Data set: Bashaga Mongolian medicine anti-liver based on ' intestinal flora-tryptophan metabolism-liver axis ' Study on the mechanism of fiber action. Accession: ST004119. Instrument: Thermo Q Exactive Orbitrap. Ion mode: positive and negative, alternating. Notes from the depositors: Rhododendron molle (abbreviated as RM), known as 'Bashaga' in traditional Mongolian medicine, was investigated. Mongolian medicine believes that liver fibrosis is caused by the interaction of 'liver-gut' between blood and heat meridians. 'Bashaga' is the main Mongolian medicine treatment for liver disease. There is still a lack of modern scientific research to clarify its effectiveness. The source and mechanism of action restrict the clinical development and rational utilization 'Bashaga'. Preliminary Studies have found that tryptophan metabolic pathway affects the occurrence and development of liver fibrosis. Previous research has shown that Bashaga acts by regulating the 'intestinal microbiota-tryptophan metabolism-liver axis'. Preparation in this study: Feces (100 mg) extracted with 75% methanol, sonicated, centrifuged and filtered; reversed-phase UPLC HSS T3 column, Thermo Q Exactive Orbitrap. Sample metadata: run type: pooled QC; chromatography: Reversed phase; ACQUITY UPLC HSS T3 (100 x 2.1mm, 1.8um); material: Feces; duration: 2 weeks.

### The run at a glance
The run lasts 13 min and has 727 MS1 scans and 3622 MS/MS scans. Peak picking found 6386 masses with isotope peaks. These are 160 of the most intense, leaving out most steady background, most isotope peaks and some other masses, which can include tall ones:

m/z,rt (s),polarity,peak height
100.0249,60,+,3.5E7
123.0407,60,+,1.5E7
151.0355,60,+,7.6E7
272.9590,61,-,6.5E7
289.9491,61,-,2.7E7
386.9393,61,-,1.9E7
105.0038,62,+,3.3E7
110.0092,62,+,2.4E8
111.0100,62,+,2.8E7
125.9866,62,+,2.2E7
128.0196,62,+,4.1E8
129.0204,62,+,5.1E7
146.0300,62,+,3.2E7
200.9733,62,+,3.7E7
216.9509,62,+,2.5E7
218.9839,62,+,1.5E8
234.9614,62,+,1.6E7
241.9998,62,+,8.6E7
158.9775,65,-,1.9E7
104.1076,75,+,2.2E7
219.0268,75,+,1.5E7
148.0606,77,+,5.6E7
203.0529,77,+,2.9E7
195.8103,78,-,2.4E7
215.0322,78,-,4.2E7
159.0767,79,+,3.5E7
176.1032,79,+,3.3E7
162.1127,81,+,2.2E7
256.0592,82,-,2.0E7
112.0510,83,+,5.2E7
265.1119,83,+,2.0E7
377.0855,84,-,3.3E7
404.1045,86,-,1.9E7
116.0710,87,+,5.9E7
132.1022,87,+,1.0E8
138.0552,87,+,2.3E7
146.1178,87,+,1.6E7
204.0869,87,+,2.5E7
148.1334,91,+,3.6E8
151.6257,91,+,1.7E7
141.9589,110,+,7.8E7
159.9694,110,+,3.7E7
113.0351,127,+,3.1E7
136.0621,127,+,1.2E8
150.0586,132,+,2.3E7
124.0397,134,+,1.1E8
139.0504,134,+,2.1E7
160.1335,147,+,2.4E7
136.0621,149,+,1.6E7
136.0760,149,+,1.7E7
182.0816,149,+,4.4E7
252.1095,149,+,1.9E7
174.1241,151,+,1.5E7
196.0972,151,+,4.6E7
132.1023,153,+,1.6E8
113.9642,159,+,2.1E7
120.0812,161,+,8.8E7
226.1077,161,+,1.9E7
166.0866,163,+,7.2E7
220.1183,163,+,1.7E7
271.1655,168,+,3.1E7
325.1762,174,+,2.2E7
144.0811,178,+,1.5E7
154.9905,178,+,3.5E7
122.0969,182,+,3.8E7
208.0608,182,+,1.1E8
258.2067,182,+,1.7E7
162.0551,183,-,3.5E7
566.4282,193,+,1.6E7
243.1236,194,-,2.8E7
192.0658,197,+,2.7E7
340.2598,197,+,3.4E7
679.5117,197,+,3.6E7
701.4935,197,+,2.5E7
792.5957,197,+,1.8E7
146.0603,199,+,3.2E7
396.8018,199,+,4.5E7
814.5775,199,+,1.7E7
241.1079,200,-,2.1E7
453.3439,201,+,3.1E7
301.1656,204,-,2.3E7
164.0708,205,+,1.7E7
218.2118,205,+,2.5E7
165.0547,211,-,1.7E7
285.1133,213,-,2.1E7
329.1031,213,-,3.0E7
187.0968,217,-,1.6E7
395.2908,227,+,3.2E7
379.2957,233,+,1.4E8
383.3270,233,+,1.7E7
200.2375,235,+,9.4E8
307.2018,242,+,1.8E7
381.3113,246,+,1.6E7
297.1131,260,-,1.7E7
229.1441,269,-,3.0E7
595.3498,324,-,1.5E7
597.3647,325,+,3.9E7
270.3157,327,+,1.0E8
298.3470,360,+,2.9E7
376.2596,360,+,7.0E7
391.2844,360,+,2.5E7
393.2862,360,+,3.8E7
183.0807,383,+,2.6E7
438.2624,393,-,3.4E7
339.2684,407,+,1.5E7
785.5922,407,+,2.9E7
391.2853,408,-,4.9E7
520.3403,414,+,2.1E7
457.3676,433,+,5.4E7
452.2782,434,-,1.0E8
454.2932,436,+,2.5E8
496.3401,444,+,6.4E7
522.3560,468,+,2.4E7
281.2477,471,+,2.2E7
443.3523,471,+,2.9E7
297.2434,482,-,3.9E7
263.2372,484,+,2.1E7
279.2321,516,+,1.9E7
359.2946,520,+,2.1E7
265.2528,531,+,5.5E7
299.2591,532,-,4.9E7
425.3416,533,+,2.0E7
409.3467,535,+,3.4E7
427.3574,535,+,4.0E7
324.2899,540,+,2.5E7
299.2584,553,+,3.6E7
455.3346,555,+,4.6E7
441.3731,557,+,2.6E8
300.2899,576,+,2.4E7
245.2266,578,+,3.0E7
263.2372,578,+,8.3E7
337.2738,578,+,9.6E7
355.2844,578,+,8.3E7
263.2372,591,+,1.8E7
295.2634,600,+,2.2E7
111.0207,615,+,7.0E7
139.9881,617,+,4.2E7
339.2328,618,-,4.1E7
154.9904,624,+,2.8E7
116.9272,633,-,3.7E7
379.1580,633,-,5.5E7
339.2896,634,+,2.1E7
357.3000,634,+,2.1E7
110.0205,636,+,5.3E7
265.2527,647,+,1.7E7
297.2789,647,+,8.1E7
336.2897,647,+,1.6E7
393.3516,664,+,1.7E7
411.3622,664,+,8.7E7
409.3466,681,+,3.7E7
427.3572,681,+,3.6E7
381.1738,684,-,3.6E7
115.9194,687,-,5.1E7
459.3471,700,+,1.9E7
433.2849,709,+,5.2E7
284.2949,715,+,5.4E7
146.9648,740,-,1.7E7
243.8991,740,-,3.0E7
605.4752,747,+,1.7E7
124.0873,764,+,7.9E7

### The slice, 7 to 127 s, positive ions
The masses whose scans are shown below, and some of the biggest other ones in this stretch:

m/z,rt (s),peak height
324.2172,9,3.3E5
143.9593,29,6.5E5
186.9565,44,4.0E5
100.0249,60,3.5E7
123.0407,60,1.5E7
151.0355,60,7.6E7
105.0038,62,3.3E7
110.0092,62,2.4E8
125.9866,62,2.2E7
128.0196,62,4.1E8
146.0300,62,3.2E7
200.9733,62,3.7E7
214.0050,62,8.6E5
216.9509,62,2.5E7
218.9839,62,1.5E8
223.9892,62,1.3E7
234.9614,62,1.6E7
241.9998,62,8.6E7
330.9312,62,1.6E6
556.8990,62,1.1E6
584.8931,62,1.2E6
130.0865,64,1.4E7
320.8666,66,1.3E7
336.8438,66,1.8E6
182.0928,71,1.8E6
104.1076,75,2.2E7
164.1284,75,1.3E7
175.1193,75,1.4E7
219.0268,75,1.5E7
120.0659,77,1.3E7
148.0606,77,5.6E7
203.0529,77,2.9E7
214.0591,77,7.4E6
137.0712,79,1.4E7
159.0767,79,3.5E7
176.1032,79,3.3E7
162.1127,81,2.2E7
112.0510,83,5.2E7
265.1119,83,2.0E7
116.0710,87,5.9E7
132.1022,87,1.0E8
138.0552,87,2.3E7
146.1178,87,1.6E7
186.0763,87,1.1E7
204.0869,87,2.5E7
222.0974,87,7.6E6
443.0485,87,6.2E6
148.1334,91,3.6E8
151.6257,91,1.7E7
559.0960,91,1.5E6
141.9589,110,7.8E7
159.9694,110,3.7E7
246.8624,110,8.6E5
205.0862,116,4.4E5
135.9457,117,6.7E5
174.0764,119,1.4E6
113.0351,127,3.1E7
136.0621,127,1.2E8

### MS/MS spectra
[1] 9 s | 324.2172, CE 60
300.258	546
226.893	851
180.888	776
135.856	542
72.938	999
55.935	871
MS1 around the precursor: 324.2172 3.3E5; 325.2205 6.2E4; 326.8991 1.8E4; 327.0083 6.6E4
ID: Tentative composition C18H30NO4+. Some main peaks are unassigned, so the spectrum may be mixed.

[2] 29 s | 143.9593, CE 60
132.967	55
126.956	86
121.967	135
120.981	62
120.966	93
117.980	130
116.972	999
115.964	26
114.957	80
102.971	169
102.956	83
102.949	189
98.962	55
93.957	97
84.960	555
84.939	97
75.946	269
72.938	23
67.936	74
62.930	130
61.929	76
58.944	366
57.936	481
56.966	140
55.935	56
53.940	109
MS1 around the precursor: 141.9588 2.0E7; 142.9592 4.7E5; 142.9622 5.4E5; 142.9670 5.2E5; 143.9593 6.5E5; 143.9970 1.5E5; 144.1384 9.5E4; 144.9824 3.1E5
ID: Reads as inorganic or metal-containing ion. Estimated probability 0.80.

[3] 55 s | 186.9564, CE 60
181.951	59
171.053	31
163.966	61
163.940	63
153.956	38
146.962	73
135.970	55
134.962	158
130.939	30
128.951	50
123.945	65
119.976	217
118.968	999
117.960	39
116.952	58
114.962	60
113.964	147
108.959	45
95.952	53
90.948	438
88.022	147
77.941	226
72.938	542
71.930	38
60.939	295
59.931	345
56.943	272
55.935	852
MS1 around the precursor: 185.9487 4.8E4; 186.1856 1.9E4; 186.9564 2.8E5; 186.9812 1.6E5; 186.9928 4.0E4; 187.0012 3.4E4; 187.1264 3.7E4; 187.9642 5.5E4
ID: Reads as inorganic or metal-containing ion. Estimated probability 0.80. The spectrum may be mixed.

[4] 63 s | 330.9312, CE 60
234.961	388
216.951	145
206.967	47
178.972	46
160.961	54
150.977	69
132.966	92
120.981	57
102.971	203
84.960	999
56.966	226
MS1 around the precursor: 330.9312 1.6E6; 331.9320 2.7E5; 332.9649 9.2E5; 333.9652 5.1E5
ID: Reads as inorganic or metal-containing ion. Estimated probability 0.80.

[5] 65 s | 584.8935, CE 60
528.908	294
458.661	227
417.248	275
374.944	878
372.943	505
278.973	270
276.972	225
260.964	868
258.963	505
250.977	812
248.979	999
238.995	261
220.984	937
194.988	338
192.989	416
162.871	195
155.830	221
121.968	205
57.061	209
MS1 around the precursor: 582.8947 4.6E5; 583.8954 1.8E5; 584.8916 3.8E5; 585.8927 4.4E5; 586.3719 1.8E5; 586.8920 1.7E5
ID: Reads as inorganic or metal-containing ion. Estimated probability 0.65.

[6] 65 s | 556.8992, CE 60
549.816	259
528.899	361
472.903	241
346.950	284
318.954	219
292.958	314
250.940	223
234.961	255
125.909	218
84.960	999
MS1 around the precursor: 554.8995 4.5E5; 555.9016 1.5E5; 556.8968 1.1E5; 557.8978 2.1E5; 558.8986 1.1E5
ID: Reads as inorganic or metal-containing ion. Estimated probability 0.65.

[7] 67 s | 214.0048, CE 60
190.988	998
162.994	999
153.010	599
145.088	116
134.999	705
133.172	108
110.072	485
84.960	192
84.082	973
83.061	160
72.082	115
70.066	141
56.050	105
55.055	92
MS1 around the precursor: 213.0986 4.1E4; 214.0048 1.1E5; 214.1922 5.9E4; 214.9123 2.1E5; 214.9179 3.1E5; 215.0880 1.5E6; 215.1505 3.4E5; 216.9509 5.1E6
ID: Formula: undetermined. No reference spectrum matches.

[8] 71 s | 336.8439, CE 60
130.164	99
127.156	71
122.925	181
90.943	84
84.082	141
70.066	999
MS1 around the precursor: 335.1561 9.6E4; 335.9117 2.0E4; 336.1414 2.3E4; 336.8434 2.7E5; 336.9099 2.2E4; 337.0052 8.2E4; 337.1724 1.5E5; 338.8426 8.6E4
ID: Small ions: 84.082 C5H10N+, 70.066 C4H8N+. Formula: undetermined. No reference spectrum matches. The spectrum may be mixed.

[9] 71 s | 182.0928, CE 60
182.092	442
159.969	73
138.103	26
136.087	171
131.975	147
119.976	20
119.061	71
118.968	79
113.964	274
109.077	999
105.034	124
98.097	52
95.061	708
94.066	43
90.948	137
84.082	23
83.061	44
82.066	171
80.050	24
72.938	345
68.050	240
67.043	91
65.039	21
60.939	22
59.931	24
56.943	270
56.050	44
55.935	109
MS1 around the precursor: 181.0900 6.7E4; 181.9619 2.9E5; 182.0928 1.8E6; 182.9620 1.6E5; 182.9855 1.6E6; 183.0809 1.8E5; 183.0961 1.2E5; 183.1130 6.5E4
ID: Likely formula C8H11N3O2 ([M+H]+, ion C8H12N3O2+). Estimated probability 0.89. Likely class: Carboxylic acids and derivatives.
Fragment ions: 182.092 C8H12N3O2+ (precursor); 136.087 C7H10N3+; 119.061 C7H7N2+; 109.077 C6H9N2+; 105.034 C7H5O+; 98.097 C6H12N+; 95.061 C5H7N2+; 94.066 C6H8N+; 83.061 C4H7N2+; 82.066 C5H8N+; 68.050 C4H6N+; 56.050 C3H6N+
Ranked candidates for C8H11N3O2 [M+H]+: CC1NC(C(=O)O)Cc2[nH]cnc21 0.13; Cn1cnc2c1CC(C(=O)O)NC2 0.04; not listed 0.83

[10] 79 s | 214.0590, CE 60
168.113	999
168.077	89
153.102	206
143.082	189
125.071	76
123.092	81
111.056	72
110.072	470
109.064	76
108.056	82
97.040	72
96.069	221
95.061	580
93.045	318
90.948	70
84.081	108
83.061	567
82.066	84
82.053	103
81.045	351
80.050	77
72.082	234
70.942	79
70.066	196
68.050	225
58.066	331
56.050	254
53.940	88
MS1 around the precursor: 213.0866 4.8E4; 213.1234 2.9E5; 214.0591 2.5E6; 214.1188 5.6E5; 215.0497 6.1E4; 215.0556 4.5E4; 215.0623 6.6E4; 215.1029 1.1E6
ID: Tentative composition C6H13KN3O3+. Estimated probability 0.71.
Fragment ions: 143.082 C6H11N2O2+; 125.071 C6H9N2O+; 111.056 C5H7N2O+; 110.072 C5H8N3+; 108.056 C5H6N3+; 97.040 C4H5N2O+; 95.061 C5H7N2+; 93.045 C5H5N2+; 84.081 C5H10N+; 83.061 C4H7N2+; 82.066 C5H8N+; 81.045 C4H5N2+; 80.050 C5H6N+; 72.082 C4H10N+; 70.066 C4H8N+; 68.050 C4H6N+; 58.066 C3H8N+; 56.050 C3H6N+
Ranked candidates for C6H13N3O3 [M+K]+: Citrulline, NC(=O)NCCCC(N)C(=O)O 0.43; not listed 0.57

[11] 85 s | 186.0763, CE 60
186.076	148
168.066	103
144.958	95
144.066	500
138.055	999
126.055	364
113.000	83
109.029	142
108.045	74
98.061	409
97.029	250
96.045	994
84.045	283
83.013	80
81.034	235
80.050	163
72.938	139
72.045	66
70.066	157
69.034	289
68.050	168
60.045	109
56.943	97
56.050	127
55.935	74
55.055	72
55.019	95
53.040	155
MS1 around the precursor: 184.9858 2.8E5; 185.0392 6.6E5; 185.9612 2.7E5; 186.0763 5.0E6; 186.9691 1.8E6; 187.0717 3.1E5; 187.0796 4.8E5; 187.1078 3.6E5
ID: Likely formula C8H15NO6 ([M+H-2H2O]+, ion C8H12NO4+). Estimated probability 0.74.
Fragment ions: 186.076 C8H12NO4+ (precursor); 168.066 C8H10NO3+; 144.066 C6H10NO3+; 138.055 C7H8NO2+; 126.055 C6H8NO2+; 109.029 C6H5O2+; 108.045 C6H6NO+; 98.061 C5H8NO+; 97.029 C5H5O2+; 96.045 C5H6NO+; 84.045 C4H6NO+; 83.013 C4H3O2+; 81.034 C5H5O+; 80.050 C5H6N+; 72.045 C3H6NO+; 70.066 C4H8N+; 69.034 C4H5O+; 68.050 C4H6N+; 60.045 C2H6NO+; 56.050 C3H6N+; 55.055 C4H7+; 55.019 C3H3O+; 53.040 C4H5+
Ranked candidates: N-acetylglucosamine, CC(=O)NC1C(O)OC(CO)C(O)C1O as [M+H-2H2O]+ 0.27; CC(=O)NC1C2OCC(O2)C(O)C1O as [M+H-H2O]+ 0.17; N-Acetyl-D-Mannosamine, CC(=O)NC(C=O)C(O)C(O)C(O)CO as [M+H-2H2O]+ 0.13; CC(=O)NC1=CC(O)C(CO)OC1O as [M+H-H2O]+ 0.04; not listed 0.39

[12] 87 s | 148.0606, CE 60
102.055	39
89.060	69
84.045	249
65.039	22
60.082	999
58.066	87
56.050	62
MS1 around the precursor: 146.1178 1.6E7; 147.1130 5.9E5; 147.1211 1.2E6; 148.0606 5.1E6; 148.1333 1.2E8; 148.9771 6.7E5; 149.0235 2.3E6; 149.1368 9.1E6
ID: [M+H]+ of C5H9NO4, probably glutamic acid, NC(CCC(=O)O)C(=O)O. Estimated probability 0.88. Likely class: Carboxylic acids and derivatives. The spectrum may be mixed.
Fragment ions: 89.060 C4H9O2+; 84.045 C4H6NO+; 60.082 C3H10N+; 58.066 C3H8N+; 56.050 C3H6N+
Ranked candidates for C5H9NO4 [M+H]+: glutamic acid, NC(CCC(=O)O)C(=O)O 0.88; not listed 0.12

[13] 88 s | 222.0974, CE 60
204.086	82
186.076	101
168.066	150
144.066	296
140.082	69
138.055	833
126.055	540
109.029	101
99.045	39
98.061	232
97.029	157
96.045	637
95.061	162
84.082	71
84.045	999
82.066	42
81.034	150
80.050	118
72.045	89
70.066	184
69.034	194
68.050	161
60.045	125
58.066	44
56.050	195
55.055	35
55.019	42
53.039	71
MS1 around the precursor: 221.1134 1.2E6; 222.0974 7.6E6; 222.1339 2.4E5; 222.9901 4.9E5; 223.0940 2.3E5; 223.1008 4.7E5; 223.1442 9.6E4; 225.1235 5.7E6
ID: Appears at about the same time as scan 11, and together they fit one molecule, C8H15NO6, as [M+H-2H2O]+ there and [M+H]+ here. Tentatively N-acetylglucosamine, CC(=O)NC1C(O)OC(CO)C(O)C1O or a related isomer (C8H15NO6, [M+H]+). Estimated probability 0.58. Likely class: Organooxygen compounds.
Fragment ions: 186.076 C8H12NO4+; 168.066 C8H10NO3+; 144.066 C6H10NO3+; 138.055 C7H8NO2+; 126.055 C6H8NO2+; 109.029 C6H5O2+; 98.061 C5H8NO+; 97.029 C5H5O2+; 96.045 C5H6NO+; 84.082 C5H10N+; 84.045 C4H6NO+; 82.066 C5H8N+; 81.034 C5H5O+; 80.050 C5H6N+; 72.045 C3H6NO+; 70.066 C4H8N+; 69.034 C4H5O+; 68.050 C4H6N+; 60.045 C2H6NO+; 58.066 C3H8N+; 56.050 C3H6N+; 55.019 C3H3O+; 53.039 C4H5+
Ranked candidates for C8H15NO6 [M+H]+: N-acetylglucosamine, CC(=O)NC1C(O)OC(CO)C(O)C1O 0.19; not listed 0.81

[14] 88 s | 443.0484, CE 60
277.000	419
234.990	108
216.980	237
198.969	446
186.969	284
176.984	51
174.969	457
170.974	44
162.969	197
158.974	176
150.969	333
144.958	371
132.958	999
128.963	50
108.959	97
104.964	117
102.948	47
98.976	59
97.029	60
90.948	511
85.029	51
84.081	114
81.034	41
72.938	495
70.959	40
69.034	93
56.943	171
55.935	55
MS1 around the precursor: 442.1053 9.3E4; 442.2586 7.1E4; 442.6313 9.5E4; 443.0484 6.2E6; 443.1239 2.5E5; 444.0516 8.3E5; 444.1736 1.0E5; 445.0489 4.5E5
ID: Reads as inorganic or metal-containing ion. Estimated probability 0.80.

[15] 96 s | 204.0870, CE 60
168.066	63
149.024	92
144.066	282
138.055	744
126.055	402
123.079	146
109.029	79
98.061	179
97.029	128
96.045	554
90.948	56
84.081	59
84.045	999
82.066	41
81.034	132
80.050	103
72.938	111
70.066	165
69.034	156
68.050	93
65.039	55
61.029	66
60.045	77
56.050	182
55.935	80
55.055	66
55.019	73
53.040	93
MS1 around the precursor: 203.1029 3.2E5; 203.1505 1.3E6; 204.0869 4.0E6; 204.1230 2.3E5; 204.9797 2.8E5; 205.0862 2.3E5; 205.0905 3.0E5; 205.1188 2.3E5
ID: Comes out with scan 13, and the two masses fit one molecule, C8H15NO6, as [M+H]+ there and [M+H-H2O]+ here. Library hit: N-acetylglucosamine; C8H15NO6; [M+H-H2O]+; CC(=O)NC1C(O)OC(CO)C(O)C1O. The isomer N-Acetyl-D-Mannosamine (CC(=O)NC(C=O)C(O)C(O)C(O)CO) fits about as well. Belongs to Organooxygen compounds.
Fragment ions: 144.066 C6H10NO3+; 138.055 C7H8NO2+; 126.055 C6H8NO2+; 109.029 C6H5O2+; 98.061 C5H8NO+; 97.029 C5H5O2+; 96.045 C5H6NO+; 84.045 C4H6NO+; 82.066 C5H8N+; 81.034 C5H5O+; 80.050 C5H6N+; 70.066 C4H8N+; 69.034 C4H5O+; 68.050 C4H6N+; 61.029 C2H5O2+; 56.050 C3H6N+; 55.019 C3H3O+; 53.040 C4H5+

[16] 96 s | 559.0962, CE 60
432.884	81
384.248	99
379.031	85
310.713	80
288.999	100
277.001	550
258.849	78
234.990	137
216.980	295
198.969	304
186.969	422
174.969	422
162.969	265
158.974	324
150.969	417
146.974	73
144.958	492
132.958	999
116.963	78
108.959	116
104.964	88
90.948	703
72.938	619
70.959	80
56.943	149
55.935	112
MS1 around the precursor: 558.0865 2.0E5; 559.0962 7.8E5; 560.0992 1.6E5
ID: Reads as inorganic or metal-containing ion. Estimated probability 0.80.

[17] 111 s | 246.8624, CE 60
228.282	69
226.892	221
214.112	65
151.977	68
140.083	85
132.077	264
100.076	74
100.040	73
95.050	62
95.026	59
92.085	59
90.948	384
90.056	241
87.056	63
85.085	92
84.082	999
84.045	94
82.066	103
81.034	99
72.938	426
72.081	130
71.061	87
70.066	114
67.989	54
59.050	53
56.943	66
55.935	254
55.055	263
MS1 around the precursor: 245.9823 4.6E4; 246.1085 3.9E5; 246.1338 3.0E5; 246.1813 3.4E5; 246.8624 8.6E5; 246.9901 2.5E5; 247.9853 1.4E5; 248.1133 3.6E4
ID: Reads as inorganic or metal-containing ion. This scan alone may not settle the call. Estimated probability 0.78. The spectrum may be mixed.

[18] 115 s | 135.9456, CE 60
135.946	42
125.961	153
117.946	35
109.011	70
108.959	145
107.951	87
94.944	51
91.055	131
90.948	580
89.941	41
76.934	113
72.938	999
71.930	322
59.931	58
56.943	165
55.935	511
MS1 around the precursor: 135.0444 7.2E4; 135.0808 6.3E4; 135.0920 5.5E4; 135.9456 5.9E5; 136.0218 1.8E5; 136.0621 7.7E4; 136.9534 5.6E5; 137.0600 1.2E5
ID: Reads as inorganic or metal-containing ion. Estimated probability 0.80.

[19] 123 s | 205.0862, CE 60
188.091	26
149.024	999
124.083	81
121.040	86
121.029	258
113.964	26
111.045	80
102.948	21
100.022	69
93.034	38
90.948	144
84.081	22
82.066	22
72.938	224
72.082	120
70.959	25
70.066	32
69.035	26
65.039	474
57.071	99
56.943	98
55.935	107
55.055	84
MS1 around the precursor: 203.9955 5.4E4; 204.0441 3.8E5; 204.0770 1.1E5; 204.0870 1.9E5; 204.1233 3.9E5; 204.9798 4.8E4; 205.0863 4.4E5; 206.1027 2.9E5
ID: Likely Monobutyl phthalate, CCCCOC(=O)c1ccccc1C(=O)O or a close isomer (C12H14O4, [M+H-H2O]+). Estimated probability 0.90. Likely class: Benzene and substituted derivatives.
Fragment ions: 149.024 C8H5O3+; 121.029 C7H5O2+; 111.045 C6H7O2+; 65.039 C5H5+; 57.071 C4H9+; 55.055 C4H7+
Ranked candidates for C12H14O4 [M+H-H2O]+: Monobutyl phthalate, CCCCOC(=O)c1ccccc1C(=O)O 0.46; not listed 0.54

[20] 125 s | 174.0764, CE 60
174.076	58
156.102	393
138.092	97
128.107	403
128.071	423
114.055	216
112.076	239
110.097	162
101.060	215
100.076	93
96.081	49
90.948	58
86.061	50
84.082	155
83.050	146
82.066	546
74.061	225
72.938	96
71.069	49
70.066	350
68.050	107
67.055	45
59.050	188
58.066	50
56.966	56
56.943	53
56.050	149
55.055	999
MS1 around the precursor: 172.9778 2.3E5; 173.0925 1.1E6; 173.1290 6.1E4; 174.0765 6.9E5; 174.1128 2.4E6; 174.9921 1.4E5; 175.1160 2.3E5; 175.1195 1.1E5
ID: Likely formula C7H11NO4 ([M+H]+, ion C7H12NO4+). Estimated probability 0.82. The spectrum may be mixed.
Fragment ions: 174.076 C7H12NO4+ (precursor); 128.071 C6H10NO2+; 114.055 C5H8NO2+; 112.076 C6H10NO+; 101.060 C5H9O2+; 100.076 C5H10NO+; 96.081 C6H10N+; 86.061 C4H8NO+; 84.082 C5H10N+; 83.050 C5H7O+; 82.066 C5H8N+; 74.061 C3H8NO+; 70.066 C4H8N+; 68.050 C4H6N+; 67.055 C5H7+; 59.050 C3H7O+; 58.066 C3H8N+; 56.050 C3H6N+; 55.055 C4H7+

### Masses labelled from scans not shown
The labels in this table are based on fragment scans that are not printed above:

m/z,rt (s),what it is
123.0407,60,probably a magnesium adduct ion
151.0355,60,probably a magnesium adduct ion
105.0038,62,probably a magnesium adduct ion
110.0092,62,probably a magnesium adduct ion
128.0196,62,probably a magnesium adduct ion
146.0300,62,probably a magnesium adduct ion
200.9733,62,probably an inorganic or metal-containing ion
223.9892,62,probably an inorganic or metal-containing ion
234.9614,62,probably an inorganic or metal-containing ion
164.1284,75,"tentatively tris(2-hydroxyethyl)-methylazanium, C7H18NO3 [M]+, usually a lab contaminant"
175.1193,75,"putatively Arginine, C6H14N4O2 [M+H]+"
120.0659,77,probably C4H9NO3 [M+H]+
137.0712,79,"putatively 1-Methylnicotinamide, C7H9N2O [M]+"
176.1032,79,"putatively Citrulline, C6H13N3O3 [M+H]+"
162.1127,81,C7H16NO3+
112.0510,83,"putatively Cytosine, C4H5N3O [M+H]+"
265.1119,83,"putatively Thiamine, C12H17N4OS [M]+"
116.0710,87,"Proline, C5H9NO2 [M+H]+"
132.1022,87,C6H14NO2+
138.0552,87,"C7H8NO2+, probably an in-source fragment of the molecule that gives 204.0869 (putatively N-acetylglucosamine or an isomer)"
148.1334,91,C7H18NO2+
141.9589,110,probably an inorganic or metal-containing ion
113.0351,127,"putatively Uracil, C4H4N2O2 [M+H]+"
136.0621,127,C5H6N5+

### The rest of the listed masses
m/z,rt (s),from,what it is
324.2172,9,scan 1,tentatively C18H30NO4+ (the spectrum may be mixed)
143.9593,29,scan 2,probably an inorganic or metal-containing ion
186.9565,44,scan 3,probably an inorganic or metal-containing ion
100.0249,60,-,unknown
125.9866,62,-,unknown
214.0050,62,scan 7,unknown
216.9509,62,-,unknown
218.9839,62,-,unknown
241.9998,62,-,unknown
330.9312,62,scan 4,probably an inorganic or metal-containing ion
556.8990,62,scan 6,probably an inorganic or metal-containing ion
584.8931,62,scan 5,probably an inorganic or metal-containing ion
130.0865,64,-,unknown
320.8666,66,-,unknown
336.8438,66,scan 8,unknown
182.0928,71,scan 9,probably C8H11N3O2 [M+H]+
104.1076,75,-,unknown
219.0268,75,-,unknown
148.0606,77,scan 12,"likely glutamic acid, C5H9NO4 [M+H]+ (the spectrum may be mixed)"
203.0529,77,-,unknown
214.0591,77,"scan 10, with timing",probably [M+K]+ of the molecule that gives 176.1032 (putatively Citrulline)
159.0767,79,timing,probably [M+H-NH3]+ of the molecule that gives 176.1032 (putatively Citrulline)
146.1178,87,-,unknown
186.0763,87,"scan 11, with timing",probably [M+H-2H2O]+ of the molecule that gives 204.0869 (putatively N-acetylglucosamine or an isomer)
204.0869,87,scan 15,"putatively N-acetylglucosamine or an isomer, C8H15NO6 [M+H-H2O]+"
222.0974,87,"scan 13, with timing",probably [M+H]+ of the molecule that gives 204.0869 (putatively N-acetylglucosamine or an isomer)
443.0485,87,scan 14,probably an inorganic or metal-containing ion
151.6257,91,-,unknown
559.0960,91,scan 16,probably an inorganic or metal-containing ion
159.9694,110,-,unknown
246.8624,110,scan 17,probably an inorganic or metal-containing ion
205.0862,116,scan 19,"likely Monobutyl phthalate or an isomer, C12H14O4 [M+H-H2O]+, usually a lab contaminant"
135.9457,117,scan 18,probably an inorganic or metal-containing ion
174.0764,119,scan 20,probably C7H11NO4 [M+H]+ (the spectrum may be mixed)

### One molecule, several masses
- At 79 s, 3 masses probably come from one molecule, putatively Citrulline (C6H13N3O3): 176.1032 [M+H]+, 214.0591 [M+K]+ and 159.0767 [M+H-NH3]+.
- At 87 s, 4 masses probably come from one molecule, putatively N-acetylglucosamine or an isomer (C8H15NO6): 204.0869 [M+H-H2O]+, 222.0974 [M+H]+, 186.0763 [M+H-2H2O]+ and 138.0552 fragment.